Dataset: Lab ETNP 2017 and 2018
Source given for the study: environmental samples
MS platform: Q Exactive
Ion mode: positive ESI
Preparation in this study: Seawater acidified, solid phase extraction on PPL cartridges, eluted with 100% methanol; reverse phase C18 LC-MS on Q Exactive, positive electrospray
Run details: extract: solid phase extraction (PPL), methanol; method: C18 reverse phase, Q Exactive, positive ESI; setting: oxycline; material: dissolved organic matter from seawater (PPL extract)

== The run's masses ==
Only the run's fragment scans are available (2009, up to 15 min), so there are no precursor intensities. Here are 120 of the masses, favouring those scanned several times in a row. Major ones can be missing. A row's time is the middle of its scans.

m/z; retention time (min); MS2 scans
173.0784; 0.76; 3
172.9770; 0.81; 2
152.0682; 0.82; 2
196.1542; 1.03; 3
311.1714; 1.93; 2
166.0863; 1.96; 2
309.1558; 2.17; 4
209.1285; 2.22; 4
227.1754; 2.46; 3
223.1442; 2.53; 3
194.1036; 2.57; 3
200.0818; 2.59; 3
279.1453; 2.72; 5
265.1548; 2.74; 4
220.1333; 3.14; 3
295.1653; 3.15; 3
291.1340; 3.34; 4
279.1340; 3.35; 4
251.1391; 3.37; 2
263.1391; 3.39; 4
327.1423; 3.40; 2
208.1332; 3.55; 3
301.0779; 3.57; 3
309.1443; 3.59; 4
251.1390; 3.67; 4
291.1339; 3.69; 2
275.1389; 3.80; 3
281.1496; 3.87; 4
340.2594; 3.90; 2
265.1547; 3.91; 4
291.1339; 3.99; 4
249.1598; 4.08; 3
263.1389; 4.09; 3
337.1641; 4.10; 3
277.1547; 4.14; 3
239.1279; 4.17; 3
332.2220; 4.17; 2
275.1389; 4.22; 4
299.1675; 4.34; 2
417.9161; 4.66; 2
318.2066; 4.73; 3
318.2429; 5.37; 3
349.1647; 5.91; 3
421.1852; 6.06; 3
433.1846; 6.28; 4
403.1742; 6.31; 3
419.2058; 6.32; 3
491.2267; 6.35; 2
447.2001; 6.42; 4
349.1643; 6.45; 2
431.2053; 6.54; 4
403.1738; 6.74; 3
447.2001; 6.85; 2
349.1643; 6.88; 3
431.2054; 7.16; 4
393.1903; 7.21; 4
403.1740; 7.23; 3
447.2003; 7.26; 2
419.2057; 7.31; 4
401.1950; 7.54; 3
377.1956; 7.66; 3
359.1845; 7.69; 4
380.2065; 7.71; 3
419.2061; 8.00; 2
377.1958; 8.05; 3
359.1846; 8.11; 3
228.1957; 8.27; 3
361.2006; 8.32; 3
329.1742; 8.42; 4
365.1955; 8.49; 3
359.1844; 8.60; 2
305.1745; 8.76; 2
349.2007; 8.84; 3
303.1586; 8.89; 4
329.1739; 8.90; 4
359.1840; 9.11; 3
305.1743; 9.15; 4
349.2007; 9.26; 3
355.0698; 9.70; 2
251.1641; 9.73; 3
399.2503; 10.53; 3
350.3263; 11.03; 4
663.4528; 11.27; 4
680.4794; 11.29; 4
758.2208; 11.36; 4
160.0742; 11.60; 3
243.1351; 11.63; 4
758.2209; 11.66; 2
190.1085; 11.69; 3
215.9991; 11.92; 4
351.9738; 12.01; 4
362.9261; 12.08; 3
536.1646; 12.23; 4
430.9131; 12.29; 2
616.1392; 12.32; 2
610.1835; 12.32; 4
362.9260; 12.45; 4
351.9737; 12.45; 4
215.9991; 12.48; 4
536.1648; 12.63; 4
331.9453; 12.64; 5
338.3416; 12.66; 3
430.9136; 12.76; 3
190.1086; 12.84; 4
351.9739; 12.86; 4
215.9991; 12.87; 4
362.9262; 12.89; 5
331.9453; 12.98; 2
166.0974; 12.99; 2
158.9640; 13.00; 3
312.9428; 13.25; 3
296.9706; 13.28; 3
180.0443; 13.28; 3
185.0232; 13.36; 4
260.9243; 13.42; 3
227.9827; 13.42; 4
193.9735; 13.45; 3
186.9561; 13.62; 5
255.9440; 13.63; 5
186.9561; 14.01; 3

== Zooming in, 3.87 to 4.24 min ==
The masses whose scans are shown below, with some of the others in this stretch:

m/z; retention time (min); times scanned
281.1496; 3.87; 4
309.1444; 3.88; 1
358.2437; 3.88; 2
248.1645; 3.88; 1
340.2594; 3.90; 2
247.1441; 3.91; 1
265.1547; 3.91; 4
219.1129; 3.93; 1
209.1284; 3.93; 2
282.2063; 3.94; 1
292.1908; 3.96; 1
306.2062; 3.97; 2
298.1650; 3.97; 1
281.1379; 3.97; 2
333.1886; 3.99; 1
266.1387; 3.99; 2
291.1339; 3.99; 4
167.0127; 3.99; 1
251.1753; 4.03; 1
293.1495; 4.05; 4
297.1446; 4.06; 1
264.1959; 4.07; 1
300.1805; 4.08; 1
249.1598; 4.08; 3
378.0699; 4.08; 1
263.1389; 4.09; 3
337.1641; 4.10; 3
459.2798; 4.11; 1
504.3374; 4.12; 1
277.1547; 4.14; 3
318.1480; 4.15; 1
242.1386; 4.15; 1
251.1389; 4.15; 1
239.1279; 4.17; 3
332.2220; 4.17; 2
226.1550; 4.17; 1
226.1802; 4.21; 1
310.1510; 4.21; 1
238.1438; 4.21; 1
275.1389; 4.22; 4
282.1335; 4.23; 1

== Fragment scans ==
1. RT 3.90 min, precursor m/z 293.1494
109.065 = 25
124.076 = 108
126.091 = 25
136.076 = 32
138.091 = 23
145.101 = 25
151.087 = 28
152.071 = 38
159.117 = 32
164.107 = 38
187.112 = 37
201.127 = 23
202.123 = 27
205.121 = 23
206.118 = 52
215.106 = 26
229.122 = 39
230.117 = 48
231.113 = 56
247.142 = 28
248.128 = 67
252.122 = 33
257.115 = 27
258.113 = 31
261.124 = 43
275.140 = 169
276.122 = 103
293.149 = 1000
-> Likely formula C15H20N2O4 ([M+H]+, ion C15H21N2O4+).
Assigned peaks:
- m/z 109.065 C7H9O+
- m/z 124.076 C7H10NO+
- m/z 126.091 C7H12NO+
- m/z 136.076 C8H10NO+
- m/z 138.091 C8H12NO+
- m/z 145.101 C11H13+
- m/z 151.087 C8H11N2O+
- m/z 152.071 C8H10NO2+
- m/z 159.117 C12H15+
- m/z 164.107 C10H14NO+
- m/z 187.112 C13H15O+
- m/z 201.127 C14H17O+
- m/z 202.123 C13H16NO+
- m/z 206.118 C12H16NO2+
- m/z 215.106 C14H15O2+
- m/z 230.117 C14H16NO2+
- m/z 231.113 C13H15N2O2+
- m/z 248.128 C14H18NO3+
- m/z 252.122 C13H18NO4+
- m/z 258.113 C15H16NO3+
- m/z 261.124 C14H17N2O3+
- m/z 275.140 C15H19N2O3+
- m/z 276.122 C15H18NO4+
- m/z 293.149 C15H21N2O4+ precursor
Ranked candidates for C15H20N2O4 [M+H]+:
- Bripiodionen, CC(C)C1OC(=C2C(=O)C(CC(N)=O)N=C2O)C=CC1C (0.17)
- Epiderstatin, CC1CC(C)C(O)=NC1=CC(=O)CC1CC(=O)N=C(O)C1 (0.09)
- other (0.74)

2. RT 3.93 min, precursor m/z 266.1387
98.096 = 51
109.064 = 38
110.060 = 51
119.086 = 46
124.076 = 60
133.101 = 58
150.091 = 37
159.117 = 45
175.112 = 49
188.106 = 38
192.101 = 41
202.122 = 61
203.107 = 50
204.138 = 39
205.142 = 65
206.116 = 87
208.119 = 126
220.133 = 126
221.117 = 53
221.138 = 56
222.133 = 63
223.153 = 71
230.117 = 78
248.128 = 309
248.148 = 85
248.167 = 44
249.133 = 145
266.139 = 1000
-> Composition C14H20NO4+; not identified further.
Assigned peaks:
- m/z 98.096 C6H12N+
- m/z 109.064 C7H9O+
- m/z 110.060 C6H8NO+
- m/z 119.086 C9H11+
- m/z 124.076 C7H10NO+
- m/z 133.101 C10H13+
- m/z 150.091 C9H12NO+
- m/z 159.117 C12H15+
- m/z 175.112 C12H15O+
- m/z 188.106 C12H14NO+
- m/z 192.101 C11H14NO2+
- m/z 202.122 C13H16NO+
- m/z 203.107 C13H15O2+
- m/z 204.138 C13H18NO+
- m/z 220.133 C13H18NO2+
- m/z 221.117 C13H17O3+
- m/z 230.117 C14H16NO2+
- m/z 248.128 C14H18NO3+
- m/z 266.139 C14H20NO4+ precursor

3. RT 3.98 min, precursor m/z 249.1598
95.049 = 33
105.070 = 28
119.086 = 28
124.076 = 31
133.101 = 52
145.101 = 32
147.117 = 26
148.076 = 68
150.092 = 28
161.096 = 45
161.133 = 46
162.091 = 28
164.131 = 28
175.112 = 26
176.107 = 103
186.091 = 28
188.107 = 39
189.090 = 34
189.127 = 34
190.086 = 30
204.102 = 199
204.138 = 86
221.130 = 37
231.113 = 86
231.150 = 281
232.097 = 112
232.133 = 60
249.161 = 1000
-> Best ion formula, uncertain: C14H21N2O2+.
Assigned peaks:
- m/z 95.049 C6H7O+
- m/z 105.070 C8H9+
- m/z 119.086 C9H11+
- m/z 124.076 C7H10NO+
- m/z 133.101 C10H13+
- m/z 145.101 C11H13+
- m/z 147.117 C11H15+
- m/z 148.076 C9H10NO+
- m/z 150.092 C9H12NO+
- m/z 161.096 C11H13O+
- m/z 161.133 C12H17+
- m/z 162.091 C10H12NO+
- m/z 175.112 C12H15O+
- m/z 176.107 C11H14NO+
- m/z 186.091 C12H12NO+
- m/z 188.107 C12H14NO+
- m/z 189.127 C13H17O+
- m/z 190.086 C11H12NO2+
- m/z 204.102 C12H14NO2+
- m/z 204.138 C13H18NO+
- m/z 232.133 C14H18NO2+
- m/z 249.161 C14H21N2O2+ precursor

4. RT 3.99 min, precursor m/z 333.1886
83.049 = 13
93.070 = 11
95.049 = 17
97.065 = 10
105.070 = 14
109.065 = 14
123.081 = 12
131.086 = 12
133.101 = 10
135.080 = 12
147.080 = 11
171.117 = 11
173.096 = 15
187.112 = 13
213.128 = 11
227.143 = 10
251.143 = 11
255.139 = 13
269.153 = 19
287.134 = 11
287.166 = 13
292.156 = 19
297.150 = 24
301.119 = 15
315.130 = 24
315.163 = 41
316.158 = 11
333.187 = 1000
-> Composition C14H30NaO7+; not identified further. This ion alone may not settle the call.

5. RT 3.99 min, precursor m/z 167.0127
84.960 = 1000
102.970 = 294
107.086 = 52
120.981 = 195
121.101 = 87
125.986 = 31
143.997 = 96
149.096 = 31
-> Reads as inorganic or metal-containing ion.

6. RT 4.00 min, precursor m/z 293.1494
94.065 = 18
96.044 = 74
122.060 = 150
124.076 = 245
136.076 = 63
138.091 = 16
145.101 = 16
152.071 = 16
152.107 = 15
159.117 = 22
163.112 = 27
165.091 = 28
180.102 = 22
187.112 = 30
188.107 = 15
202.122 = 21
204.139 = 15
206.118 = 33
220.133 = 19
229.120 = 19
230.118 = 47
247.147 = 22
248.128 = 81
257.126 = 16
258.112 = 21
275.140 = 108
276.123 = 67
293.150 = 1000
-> Composition C15H21N2O4+; not identified further.
Assigned peaks:
- m/z 94.065 C6H8N+
- m/z 96.044 C5H6NO+
- m/z 122.060 C7H8NO+
- m/z 124.076 C7H10NO+
- m/z 136.076 C8H10NO+
- m/z 138.091 C8H12NO+
- m/z 145.101 C11H13+
- m/z 152.071 C8H10NO2+
- m/z 152.107 C9H14NO+
- m/z 159.117 C12H15+
- m/z 163.112 C11H15O+
- m/z 165.091 C10H13O2+
- m/z 180.102 C10H14NO2+
- m/z 187.112 C13H15O+
- m/z 188.107 C12H14NO+
- m/z 202.122 C13H16NO+
- m/z 204.139 C13H18NO+
- m/z 206.118 C12H16NO2+
- m/z 220.133 C13H18NO2+
- m/z 230.118 C14H16NO2+
- m/z 248.128 C14H18NO3+
- m/z 258.112 C15H16NO3+
- m/z 275.140 C15H19N2O3+
- m/z 276.123 C15H18NO4+
- m/z 293.150 C15H21N2O4+ precursor
Ranked candidates for C15H20N2O4 [M+H]+:
- Epiderstatin, CC1CC(C)C(O)=NC1=CC(=O)CC1CC(=O)N=C(O)C1 (0.06)
- Bripiodionen, CC(C)C1OC(=C2C(=O)C(CC(N)=O)N=C2O)C=CC1C (0.04)
- other (0.90)

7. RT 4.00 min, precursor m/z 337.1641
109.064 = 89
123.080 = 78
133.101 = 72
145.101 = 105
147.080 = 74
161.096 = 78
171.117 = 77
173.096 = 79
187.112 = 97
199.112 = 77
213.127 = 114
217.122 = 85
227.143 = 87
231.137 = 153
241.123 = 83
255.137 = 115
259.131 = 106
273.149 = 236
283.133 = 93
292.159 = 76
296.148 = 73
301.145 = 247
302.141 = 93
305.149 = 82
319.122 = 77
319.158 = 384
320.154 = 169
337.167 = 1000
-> Mass differences fit 3 H2O to 283.133, CH2O2 + H2O to 273.149. Low-mass fragments fit 171.117 C13H15+, 145.101 C11H13+, 133.101 C10H13+, 123.080 C8H11O+, 109.064 C7H9O+.

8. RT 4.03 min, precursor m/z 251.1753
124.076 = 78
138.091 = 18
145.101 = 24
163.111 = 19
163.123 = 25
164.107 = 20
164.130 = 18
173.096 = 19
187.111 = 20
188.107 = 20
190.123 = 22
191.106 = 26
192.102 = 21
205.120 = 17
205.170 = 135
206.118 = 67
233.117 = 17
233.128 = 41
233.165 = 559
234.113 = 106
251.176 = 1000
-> Likely formula C14H22N2O2 ([M+H]+, ion C14H23N2O2+).
Assigned peaks:
- m/z 124.076 C7H10NO+
- m/z 145.101 C11H13+
- m/z 163.123 C10H15N2+
- m/z 205.170 C13H21N2+
- m/z 206.118 C12H16NO2+
- m/z 233.165 C14H21N2O+
- m/z 251.176 C14H23N2O2+ precursor

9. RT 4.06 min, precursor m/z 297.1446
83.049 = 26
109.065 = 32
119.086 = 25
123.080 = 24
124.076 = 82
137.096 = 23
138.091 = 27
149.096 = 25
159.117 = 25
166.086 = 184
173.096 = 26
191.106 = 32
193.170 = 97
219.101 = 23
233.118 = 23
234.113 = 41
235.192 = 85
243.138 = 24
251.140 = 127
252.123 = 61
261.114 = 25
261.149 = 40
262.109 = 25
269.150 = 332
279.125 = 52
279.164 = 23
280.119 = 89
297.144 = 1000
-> Best ion formula, uncertain: C14H21N2O5+.
Assigned peaks:
- m/z 83.049 C5H7O+
- m/z 109.065 C7H9O+
- m/z 119.086 C9H11+
- m/z 123.080 C8H11O+
- m/z 124.076 C7H10NO+
- m/z 137.096 C9H13O+
- m/z 138.091 C8H12NO+
- m/z 149.096 C10H13O+
- m/z 159.117 C12H15+
- m/z 166.086 C9H12NO2+
- m/z 173.096 C12H13O+
- m/z 191.106 C12H15O2+
- m/z 219.101 C13H15O3+
- m/z 234.113 C13H16NO3+
- m/z 251.140 C13H19N2O3+
- m/z 252.123 C13H18NO4+
- m/z 269.150 C13H21N2O4+
- m/z 280.119 C14H18NO5+
- m/z 297.144 C14H21N2O5+ precursor

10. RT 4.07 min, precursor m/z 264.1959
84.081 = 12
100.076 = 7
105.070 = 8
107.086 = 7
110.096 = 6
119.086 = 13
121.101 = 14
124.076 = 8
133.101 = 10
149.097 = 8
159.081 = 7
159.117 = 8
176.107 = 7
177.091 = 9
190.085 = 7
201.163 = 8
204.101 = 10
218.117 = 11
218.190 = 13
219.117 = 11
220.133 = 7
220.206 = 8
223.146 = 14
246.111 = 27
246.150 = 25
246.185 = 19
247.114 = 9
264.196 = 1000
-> Composition C16H26NO2+; not identified further.
Assigned peaks:
- m/z 84.081 C5H10N+
- m/z 100.076 C5H10NO+
- m/z 105.070 C8H9+
- m/z 107.086 C8H11+
- m/z 110.096 C7H12N+
- m/z 119.086 C9H11+
- m/z 121.101 C9H13+
- m/z 124.076 C7H10NO+
- m/z 133.101 C10H13+
- m/z 149.097 C10H13O+
- m/z 159.117 C12H15+
- m/z 176.107 C11H14NO+
- m/z 177.091 C11H13O2+
- m/z 201.163 C15H21+
- m/z 218.190 C15H24N+
- m/z 220.133 C13H18NO2+
- m/z 220.206 C15H26N+
- m/z 246.185 C16H24NO+
- m/z 264.196 C16H26NO2+ precursor

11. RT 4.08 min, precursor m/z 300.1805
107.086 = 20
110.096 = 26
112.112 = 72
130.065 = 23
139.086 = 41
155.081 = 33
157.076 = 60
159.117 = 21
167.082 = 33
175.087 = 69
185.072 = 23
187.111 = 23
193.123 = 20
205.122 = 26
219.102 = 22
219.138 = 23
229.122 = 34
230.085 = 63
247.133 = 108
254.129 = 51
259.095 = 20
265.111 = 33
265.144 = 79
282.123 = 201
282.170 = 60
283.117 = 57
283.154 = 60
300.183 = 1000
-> Mass differences fit NH3 to 283.154, H2O to 282.170, H2O + NH3 to 265.144. Low-mass fragments fit 157.076 C10H9N2+, 139.086 C7H11N2O+, 112.112 C7H14N+, 110.096 C7H12N+, 107.086 C8H11+.

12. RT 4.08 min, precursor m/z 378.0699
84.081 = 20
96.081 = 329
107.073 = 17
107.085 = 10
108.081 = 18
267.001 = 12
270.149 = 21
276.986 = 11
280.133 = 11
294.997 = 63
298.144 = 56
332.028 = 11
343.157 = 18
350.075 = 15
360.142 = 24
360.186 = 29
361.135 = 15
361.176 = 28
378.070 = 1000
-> Candidate ion formulas, none certain: C12H17N3O9P+ 0.14; C18H21BrNO3+ 0.13. Low-mass fragments fit 108.081 C7H10N+, 96.081 C6H10N+, 84.081 C5H10N+.

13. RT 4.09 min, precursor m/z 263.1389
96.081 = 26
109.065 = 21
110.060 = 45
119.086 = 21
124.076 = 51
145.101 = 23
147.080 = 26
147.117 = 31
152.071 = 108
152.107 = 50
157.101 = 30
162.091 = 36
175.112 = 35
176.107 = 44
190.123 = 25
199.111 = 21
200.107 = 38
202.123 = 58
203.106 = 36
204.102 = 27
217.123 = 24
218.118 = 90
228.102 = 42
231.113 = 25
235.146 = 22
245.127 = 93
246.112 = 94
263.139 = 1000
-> Composition C14H19N2O3+; not identified further.
Assigned peaks:
- m/z 96.081 C6H10N+
- m/z 109.065 C7H9O+
- m/z 110.060 C6H8NO+
- m/z 119.086 C9H11+
- m/z 124.076 C7H10NO+
- m/z 145.101 C11H13+
- m/z 147.080 C10H11O+
- m/z 147.117 C11H15+
- m/z 152.071 C8H10NO2+
- m/z 152.107 C9H14NO+
- m/z 157.101 C12H13+
- m/z 162.091 C10H12NO+
- m/z 175.112 C12H15O+
- m/z 176.107 C11H14NO+
- m/z 190.123 C12H16NO+
- m/z 200.107 C13H14NO+
- m/z 202.123 C13H16NO+
- m/z 203.106 C13H15O2+
- m/z 204.102 C12H14NO2+
- m/z 218.118 C13H16NO2+
- m/z 228.102 C14H14NO2+
- m/z 231.113 C13H15N2O2+
- m/z 245.127 C14H17N2O2+
- m/z 246.112 C14H16NO3+
- m/z 263.139 C14H19N2O3+ precursor

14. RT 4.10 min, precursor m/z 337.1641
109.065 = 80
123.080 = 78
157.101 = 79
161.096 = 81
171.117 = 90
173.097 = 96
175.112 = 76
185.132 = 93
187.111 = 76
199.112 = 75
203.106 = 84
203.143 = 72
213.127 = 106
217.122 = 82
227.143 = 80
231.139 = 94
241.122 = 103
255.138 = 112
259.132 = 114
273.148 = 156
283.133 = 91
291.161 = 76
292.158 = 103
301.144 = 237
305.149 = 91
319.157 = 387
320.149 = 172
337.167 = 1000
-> Likely formula C18H24O6 ([M+H]+, ion C18H25O6+).
Assigned peaks:
- m/z 109.065 C7H9O+
- m/z 123.080 C8H11O+
- m/z 157.101 C12H13+
- m/z 161.096 C11H13O+
- m/z 171.117 C13H15+
- m/z 173.097 C12H13O+
- m/z 175.112 C12H15O+
- m/z 185.132 C14H17+
- m/z 187.111 C13H15O+
- m/z 199.112 C14H15O+
- m/z 203.106 C13H15O2+
- m/z 203.143 C14H19O+
- m/z 213.127 C15H17O+
- m/z 217.122 C14H17O2+
- m/z 227.143 C16H19O+
- m/z 231.139 C15H19O2+
- m/z 241.122 C16H17O2+
- m/z 255.138 C17H19O2+
- m/z 259.132 C16H19O3+
- m/z 273.148 C17H21O3+
- m/z 283.133 C18H19O3+
- m/z 301.144 C18H21O4+
- m/z 337.167 C18H25O6+ precursor

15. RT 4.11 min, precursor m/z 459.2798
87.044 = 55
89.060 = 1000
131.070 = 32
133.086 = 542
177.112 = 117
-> [M+H]+ of C20H42O11: decaethylene glycol, OCCOCCOCCOCCOCCOCCOCCOCCOCCOCCO.
Assigned peaks:
- m/z 87.044 C4H7O2+
- m/z 89.060 C4H9O2+ (piece *CCOCCO)
- m/z 133.086 C6H13O3+ (piece *CCOCCOCCO)
- m/z 177.112 C8H17O4+ (piece *CCOCCOCCOCCO)
Ranked candidates for C20H42O11 [M+H]+:
- decaethylene glycol, OCCOCCOCCOCCOCCOCCOCCOCCOCCOCCO (0.90)
- other (0.10)

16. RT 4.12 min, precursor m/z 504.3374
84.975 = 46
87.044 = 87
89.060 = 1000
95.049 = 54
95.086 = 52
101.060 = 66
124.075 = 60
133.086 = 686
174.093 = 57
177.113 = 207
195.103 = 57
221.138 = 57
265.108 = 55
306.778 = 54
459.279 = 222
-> Tentatively CCOCCOCCOCCOCCOCCOCCOCCOCCOCCOCCO (C22H46O11, [M+NH4]+).
Assigned peaks:
- m/z 87.044 C4H7O2+
- m/z 89.060 C4H9O2+
- m/z 95.049 C6H7O+
- m/z 95.086 C7H11+
- m/z 101.060 C5H9O2+
- m/z 133.086 C6H13O3+
- m/z 177.113 C8H17O4+
- m/z 221.138 C10H21O5+
- m/z 459.279 C20H43O11+
Ranked candidates for C22H46O11 [M+NH4]+:
- CCOCCOCCOCCOCCOCCOCCOCCOCCOCCOCCO (0.62)
- OCCOCCOCCOCCOCCCCOCCOCCOCCOCCOCCO (0.03)
- other (0.35)

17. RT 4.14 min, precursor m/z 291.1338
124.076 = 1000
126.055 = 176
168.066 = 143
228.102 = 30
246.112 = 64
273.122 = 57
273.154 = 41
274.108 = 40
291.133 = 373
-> Composition C15H19N2O4+; not identified further.
Assigned peaks:
- m/z 124.076 C7H10NO+
- m/z 126.055 C6H8NO2+
- m/z 168.066 C8H10NO3+
- m/z 246.112 C14H16NO3+
- m/z 274.108 C15H16NO4+
- m/z 291.133 C15H19N2O4+ precursor

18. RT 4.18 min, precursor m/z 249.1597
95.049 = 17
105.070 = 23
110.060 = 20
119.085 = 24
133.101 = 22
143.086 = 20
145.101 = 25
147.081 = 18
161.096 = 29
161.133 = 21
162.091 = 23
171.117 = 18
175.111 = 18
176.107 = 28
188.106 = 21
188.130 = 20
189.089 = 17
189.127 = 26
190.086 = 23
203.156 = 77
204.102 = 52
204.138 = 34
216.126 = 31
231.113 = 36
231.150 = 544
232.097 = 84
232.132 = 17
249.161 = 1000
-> Composition C14H21N2O2+; not identified further.
Assigned peaks:
- m/z 105.070 C8H9+
- m/z 119.085 C9H11+
- m/z 133.101 C10H13+
- m/z 145.101 C11H13+
- m/z 161.096 C11H13O+
- m/z 162.091 C10H12NO+
- m/z 176.107 C11H14NO+
- m/z 189.127 C13H17O+
- m/z 190.086 C11H12NO2+
- m/z 204.102 C12H14NO2+
- m/z 204.138 C13H18NO+
- m/z 231.150 C14H19N2O+
- m/z 249.161 C14H21N2O2+ precursor

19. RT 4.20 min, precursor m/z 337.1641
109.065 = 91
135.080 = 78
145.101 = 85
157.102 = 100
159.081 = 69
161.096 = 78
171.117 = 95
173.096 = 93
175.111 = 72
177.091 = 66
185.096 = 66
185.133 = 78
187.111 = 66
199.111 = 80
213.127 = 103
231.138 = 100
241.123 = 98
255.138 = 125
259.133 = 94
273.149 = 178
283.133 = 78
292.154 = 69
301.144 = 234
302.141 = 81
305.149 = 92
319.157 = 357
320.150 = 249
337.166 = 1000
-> Likely formula C18H24O6 ([M+H]+, ion C18H25O6+).
Assigned peaks:
- m/z 109.065 C7H9O+
- m/z 135.080 C9H11O+
- m/z 145.101 C11H13+
- m/z 157.102 C12H13+
- m/z 159.081 C11H11O+
- m/z 161.096 C11H13O+
- m/z 171.117 C13H15+
- m/z 173.096 C12H13O+
- m/z 175.111 C12H15O+
- m/z 177.091 C11H13O2+
- m/z 185.096 C13H13O+
- m/z 185.133 C14H17+
- m/z 187.111 C13H15O+
- m/z 199.111 C14H15O+
- m/z 213.127 C15H17O+
- m/z 231.138 C15H19O2+
- m/z 241.123 C16H17O2+
- m/z 255.138 C17H19O2+
- m/z 259.133 C16H19O3+
- m/z 273.149 C17H21O3+
- m/z 283.133 C18H19O3+
- m/z 301.144 C18H21O4+
- m/z 337.166 C18H25O6+ precursor

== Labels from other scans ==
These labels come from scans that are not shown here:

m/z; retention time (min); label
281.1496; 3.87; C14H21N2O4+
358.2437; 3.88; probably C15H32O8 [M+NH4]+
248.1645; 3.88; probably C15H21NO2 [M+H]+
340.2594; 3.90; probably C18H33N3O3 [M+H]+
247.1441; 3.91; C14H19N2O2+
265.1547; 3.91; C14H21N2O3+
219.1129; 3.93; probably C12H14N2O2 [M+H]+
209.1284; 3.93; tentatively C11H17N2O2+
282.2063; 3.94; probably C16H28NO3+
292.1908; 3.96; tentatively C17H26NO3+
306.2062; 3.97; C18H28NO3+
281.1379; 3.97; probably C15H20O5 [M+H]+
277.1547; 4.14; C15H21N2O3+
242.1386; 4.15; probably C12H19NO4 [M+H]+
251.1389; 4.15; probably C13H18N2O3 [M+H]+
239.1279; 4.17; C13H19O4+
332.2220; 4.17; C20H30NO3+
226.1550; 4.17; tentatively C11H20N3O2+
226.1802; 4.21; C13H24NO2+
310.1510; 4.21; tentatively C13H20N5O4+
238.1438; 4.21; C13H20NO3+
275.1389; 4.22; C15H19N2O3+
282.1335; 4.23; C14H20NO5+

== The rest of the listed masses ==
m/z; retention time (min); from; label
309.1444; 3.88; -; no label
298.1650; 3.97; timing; probably [M+NH4]+ of the molecule that gives 281.1379 (C15H20O5)
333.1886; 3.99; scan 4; probably C14H30NaO7+
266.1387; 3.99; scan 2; C14H20NO4+
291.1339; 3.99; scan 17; C15H19N2O4+
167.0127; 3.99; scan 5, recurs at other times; probably an inorganic or metal-containing ion (perhaps background, or a peak's tail)
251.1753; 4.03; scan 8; probably C14H22N2O2 [M+H]+
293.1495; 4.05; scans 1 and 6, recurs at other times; probably C15H20N2O4 [M+H]+ (perhaps background, or a peak's tail)
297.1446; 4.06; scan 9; tentatively C14H21N2O5+
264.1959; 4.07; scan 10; C16H26NO2+
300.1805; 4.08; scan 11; no label
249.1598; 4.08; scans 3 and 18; tentatively C14H21N2O2+
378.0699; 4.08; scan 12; no label
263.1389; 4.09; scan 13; C14H19N2O3+
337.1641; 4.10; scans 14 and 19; probably C18H24O6 [M+H]+
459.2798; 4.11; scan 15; decaethylene glycol, C20H42O11 [M+H]+, usually a lab contaminant
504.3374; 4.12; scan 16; tentatively CCOCCOCCOCCOCCOCCOCCOCCOCCOCCOCCO, C22H46O11 [M+NH4]+, usually a lab contaminant
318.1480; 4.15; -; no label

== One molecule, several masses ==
- At 3.97 min, 2 masses probably come from one molecule, C15H20O5: 281.1379 [M+H]+ and 298.1650 [M+NH4]+.